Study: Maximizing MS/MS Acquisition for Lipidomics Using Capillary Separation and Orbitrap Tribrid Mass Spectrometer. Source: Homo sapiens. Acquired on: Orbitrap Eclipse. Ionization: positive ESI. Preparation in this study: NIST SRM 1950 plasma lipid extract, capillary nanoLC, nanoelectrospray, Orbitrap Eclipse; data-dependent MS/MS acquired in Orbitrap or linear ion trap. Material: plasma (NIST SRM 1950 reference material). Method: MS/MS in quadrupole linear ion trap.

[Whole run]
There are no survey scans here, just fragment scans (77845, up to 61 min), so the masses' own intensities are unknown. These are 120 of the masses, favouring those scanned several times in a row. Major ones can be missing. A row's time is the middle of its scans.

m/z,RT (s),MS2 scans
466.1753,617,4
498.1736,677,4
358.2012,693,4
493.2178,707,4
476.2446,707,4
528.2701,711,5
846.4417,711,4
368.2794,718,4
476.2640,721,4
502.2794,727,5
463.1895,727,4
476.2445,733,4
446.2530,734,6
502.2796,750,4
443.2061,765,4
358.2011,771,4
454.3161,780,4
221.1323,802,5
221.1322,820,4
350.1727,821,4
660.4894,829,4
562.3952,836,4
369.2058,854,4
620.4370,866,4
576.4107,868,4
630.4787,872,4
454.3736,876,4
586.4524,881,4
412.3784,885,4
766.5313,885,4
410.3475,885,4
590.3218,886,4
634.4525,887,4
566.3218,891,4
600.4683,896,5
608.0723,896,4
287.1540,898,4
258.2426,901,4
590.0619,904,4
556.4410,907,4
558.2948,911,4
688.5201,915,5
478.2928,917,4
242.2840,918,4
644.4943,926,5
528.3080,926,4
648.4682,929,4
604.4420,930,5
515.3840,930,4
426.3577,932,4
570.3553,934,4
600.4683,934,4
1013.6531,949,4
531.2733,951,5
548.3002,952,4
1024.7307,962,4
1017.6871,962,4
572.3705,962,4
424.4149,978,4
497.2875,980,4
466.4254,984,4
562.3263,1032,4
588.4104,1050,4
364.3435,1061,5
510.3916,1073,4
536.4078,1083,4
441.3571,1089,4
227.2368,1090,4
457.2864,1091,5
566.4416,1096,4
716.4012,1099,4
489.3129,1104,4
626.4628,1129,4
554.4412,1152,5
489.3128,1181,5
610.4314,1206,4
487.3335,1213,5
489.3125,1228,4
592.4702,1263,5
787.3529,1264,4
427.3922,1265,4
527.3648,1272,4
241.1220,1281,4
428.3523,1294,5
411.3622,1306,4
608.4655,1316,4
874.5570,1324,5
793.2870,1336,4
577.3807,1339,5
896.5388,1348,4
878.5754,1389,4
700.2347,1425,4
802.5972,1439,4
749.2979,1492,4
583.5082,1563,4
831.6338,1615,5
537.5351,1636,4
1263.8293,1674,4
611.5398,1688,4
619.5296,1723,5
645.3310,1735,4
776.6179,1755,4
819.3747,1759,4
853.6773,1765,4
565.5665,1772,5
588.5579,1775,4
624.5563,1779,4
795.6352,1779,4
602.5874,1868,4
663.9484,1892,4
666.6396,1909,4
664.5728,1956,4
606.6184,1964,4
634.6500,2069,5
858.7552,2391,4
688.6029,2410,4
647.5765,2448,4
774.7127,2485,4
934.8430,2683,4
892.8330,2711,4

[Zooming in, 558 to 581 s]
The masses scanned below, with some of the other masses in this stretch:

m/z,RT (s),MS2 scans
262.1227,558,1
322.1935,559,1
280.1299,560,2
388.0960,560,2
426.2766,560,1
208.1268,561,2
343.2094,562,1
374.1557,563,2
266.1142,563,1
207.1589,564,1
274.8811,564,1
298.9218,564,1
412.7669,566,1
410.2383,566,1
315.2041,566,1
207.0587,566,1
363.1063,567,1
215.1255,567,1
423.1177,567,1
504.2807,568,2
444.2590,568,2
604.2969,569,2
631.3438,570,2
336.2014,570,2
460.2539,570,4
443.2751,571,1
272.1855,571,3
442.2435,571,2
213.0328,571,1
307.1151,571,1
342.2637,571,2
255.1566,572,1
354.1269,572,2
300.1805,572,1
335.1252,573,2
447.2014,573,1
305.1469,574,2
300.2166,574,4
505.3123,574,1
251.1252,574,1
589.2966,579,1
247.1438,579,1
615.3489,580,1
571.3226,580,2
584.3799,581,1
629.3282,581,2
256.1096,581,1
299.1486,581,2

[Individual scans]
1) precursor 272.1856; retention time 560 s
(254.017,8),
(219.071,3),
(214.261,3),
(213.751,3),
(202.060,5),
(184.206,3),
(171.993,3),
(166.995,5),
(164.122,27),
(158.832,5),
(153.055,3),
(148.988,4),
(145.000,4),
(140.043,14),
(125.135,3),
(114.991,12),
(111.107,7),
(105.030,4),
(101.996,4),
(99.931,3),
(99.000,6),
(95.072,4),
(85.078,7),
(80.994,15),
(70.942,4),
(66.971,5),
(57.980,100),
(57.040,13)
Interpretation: Best ion formula, uncertain: C14H26NO4+. Much of the strong signal is not assigned to this ion.

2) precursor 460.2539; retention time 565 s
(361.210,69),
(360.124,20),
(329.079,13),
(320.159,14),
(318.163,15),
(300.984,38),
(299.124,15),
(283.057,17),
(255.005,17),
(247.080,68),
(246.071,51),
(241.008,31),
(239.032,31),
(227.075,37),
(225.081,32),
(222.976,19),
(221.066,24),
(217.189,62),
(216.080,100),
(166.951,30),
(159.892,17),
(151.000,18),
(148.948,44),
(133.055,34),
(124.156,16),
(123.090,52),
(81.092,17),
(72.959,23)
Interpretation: Best ion formula, uncertain: C22H38NO9+. This scan alone may not settle the call. Much of the strong signal is not assigned to this ion.

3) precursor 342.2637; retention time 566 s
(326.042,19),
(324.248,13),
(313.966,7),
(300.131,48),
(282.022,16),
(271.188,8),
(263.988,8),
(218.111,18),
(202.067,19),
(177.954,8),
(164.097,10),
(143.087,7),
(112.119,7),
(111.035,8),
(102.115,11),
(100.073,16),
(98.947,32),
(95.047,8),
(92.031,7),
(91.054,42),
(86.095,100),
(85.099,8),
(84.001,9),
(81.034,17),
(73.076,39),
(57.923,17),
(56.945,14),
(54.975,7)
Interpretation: Best ion formula, uncertain: C19H36NO4+.

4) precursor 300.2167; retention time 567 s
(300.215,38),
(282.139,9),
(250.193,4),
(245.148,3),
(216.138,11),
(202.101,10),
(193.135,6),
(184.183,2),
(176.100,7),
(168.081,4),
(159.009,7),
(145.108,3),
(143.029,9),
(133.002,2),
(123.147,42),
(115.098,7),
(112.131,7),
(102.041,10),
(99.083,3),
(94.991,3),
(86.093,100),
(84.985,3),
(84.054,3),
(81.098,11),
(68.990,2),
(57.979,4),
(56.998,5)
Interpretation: Ion formula C16H30NO4+; adduct and structure open. This scan alone may not settle the call. Much of the strong signal is not assigned to this ion.

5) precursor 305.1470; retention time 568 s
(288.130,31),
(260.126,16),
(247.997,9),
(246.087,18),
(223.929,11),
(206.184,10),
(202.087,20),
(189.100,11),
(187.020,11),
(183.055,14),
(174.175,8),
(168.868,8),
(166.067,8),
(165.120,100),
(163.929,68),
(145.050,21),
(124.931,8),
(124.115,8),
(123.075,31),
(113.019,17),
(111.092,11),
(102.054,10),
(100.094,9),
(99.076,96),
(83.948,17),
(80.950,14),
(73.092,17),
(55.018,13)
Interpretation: Ion formula C14H22N2NaO4+; adduct and structure open. This scan alone may not settle the call. Much of the strong signal is not assigned to this ion.

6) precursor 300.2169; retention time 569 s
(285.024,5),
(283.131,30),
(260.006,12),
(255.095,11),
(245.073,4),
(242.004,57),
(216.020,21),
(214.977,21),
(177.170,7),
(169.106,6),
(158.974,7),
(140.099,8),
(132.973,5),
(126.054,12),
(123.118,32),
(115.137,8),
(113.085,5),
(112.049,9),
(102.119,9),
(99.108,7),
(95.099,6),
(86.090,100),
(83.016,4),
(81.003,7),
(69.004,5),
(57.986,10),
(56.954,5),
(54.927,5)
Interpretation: Best ion formula, uncertain: C16H30NO4+. Much of the strong signal is not assigned to this ion.

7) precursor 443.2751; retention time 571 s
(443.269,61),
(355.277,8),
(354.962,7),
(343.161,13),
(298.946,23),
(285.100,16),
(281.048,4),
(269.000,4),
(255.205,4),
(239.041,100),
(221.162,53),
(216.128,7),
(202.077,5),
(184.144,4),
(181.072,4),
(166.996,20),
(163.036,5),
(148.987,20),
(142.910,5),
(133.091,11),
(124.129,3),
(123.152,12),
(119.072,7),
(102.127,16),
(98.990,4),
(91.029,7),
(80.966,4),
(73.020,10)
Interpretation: Not annotated.

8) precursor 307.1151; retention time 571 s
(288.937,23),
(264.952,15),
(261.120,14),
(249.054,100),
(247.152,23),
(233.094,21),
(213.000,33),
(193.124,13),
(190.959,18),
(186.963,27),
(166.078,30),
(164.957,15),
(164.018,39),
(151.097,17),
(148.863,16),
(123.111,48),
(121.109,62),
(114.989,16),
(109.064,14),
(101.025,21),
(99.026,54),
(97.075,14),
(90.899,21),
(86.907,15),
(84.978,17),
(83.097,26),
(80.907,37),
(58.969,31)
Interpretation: Best ion formula, uncertain: C14H20NaO6+. This ion alone may not settle the call. Much of the strong signal is not assigned to this ion.

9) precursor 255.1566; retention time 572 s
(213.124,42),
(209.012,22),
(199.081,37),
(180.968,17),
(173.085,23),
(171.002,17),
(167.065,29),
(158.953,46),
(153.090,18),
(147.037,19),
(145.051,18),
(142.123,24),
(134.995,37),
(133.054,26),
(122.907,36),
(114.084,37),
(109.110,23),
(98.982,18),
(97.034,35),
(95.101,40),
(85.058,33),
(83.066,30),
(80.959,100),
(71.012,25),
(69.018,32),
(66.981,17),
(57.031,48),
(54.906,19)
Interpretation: No annotation.

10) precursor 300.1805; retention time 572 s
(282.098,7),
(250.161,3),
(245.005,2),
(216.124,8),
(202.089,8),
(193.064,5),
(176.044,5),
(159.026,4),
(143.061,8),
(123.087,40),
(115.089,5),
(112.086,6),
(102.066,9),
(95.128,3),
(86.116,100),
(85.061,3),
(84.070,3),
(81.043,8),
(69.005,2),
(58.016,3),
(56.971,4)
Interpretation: Best ion formula, uncertain: C15H26NO5+. This scan alone may not settle the call. Much of the strong signal is not assigned to this ion.

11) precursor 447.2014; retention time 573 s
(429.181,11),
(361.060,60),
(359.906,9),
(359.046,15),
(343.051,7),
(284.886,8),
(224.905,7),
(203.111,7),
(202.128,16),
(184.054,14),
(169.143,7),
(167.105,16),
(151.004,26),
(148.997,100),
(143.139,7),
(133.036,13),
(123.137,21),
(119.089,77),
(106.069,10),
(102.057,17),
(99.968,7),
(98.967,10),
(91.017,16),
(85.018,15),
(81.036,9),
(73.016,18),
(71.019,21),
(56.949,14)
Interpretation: Ion formula C24H31O8+; adduct and structure open. This scan alone may not settle the call. Much of the strong signal is not assigned to this ion.

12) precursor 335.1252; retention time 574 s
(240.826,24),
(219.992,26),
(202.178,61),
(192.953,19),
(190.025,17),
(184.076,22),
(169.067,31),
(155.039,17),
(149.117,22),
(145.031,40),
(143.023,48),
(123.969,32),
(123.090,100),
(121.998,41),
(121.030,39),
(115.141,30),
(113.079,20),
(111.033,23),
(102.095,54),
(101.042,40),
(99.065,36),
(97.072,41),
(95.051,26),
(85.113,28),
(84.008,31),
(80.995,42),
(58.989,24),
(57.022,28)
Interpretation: Not annotated.

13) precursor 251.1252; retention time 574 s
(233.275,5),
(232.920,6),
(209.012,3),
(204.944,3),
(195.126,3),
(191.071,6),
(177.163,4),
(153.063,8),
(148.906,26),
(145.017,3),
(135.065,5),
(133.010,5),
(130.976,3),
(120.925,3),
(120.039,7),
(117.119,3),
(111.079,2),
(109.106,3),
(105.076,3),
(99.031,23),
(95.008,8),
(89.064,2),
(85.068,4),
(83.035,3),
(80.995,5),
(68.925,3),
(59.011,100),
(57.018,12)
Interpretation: Best ion formula, uncertain: C12H20NaO4+. This ion alone may not settle the call.

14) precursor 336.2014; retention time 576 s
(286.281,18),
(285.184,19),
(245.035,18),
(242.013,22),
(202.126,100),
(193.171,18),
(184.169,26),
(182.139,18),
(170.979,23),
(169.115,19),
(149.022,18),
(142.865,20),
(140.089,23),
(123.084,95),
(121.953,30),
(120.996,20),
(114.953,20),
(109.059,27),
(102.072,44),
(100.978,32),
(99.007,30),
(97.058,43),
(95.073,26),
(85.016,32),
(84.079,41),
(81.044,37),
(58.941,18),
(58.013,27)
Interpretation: No annotation.

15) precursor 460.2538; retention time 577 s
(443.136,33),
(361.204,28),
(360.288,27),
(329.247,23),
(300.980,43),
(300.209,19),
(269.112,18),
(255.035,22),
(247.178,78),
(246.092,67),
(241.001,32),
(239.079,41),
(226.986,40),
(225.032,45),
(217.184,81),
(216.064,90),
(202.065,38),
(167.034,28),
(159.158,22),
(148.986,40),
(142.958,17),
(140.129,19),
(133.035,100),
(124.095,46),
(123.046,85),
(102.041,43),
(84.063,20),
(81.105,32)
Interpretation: Best ion formula, uncertain: C22H38NO9+. This scan alone may not settle the call.

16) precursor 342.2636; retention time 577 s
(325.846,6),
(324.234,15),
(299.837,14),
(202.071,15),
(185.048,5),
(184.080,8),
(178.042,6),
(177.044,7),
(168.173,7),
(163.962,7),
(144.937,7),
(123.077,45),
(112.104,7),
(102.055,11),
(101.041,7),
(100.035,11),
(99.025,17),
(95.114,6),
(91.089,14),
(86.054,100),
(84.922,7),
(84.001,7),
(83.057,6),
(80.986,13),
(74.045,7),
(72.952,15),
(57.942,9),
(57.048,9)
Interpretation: Ion formula C19H36NO4+; adduct and structure open. This scan alone may not settle the call. Much of the strong signal is not assigned to this ion.

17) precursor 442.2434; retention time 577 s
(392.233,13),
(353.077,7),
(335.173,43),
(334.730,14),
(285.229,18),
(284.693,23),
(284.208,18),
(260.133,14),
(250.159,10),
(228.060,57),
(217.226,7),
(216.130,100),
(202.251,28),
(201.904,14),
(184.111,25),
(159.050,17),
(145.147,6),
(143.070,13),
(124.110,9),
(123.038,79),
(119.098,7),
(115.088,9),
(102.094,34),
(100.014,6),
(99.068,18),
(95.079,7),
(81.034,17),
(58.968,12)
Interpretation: Best ion formula, uncertain: C22H36NO8+. This ion alone may not settle the call. Much of the strong signal is not assigned to this ion.

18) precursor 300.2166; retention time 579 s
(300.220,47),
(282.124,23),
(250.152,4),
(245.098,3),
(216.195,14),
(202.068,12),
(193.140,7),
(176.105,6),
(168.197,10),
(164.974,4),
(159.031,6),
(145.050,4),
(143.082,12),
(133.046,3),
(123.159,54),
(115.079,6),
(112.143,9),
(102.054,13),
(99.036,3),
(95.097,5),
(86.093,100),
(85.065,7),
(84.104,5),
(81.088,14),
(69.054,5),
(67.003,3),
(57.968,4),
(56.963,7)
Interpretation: Best ion formula, uncertain: C16H30NO4+. This scan alone may not settle the call. Much of the strong signal is not assigned to this ion.

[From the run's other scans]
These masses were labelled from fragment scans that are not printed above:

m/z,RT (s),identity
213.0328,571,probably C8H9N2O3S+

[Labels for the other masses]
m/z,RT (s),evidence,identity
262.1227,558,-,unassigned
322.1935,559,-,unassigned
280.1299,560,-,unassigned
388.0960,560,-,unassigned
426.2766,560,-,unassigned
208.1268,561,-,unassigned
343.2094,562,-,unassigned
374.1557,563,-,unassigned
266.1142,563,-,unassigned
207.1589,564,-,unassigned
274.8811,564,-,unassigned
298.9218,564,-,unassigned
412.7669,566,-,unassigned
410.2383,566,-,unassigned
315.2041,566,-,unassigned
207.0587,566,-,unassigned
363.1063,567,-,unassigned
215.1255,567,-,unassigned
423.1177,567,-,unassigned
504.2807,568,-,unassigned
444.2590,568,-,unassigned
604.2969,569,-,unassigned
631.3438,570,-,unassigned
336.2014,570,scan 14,unassigned
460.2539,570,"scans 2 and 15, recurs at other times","tentatively C22H38NO9+ (the spectrum may be mixed) (perhaps background, or a peak's tail)"
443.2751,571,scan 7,unassigned
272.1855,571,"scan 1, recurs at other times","tentatively C14H26NO4+ (the spectrum may be mixed) (perhaps background, or a peak's tail)"
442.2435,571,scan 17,tentatively C22H36NO8+ (the spectrum may be mixed)
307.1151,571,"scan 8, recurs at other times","tentatively C14H20NaO6+ (the spectrum may be mixed) (perhaps background, or a peak's tail)"
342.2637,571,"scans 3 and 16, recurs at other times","tentatively C19H36NO4+ (perhaps background, or a peak's tail)"
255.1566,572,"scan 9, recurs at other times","unassigned (perhaps background, or a peak's tail)"
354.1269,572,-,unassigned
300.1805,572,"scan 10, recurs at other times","tentatively C15H26NO5+ (the spectrum may be mixed) (perhaps background, or a peak's tail)"
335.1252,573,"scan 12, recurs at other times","unassigned (perhaps background, or a peak's tail)"
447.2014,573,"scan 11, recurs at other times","probably C24H31O8+ (the spectrum may be mixed) (perhaps background, or a peak's tail)"
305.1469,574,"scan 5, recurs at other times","probably C14H22N2NaO4+ (the spectrum may be mixed) (perhaps background, or a peak's tail)"
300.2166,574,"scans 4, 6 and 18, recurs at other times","probably C16H30NO4+ (the spectrum may be mixed) (perhaps background, or a peak's tail)"
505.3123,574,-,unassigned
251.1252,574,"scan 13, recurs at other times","tentatively C12H20NaO4+ (perhaps background, or a peak's tail)"
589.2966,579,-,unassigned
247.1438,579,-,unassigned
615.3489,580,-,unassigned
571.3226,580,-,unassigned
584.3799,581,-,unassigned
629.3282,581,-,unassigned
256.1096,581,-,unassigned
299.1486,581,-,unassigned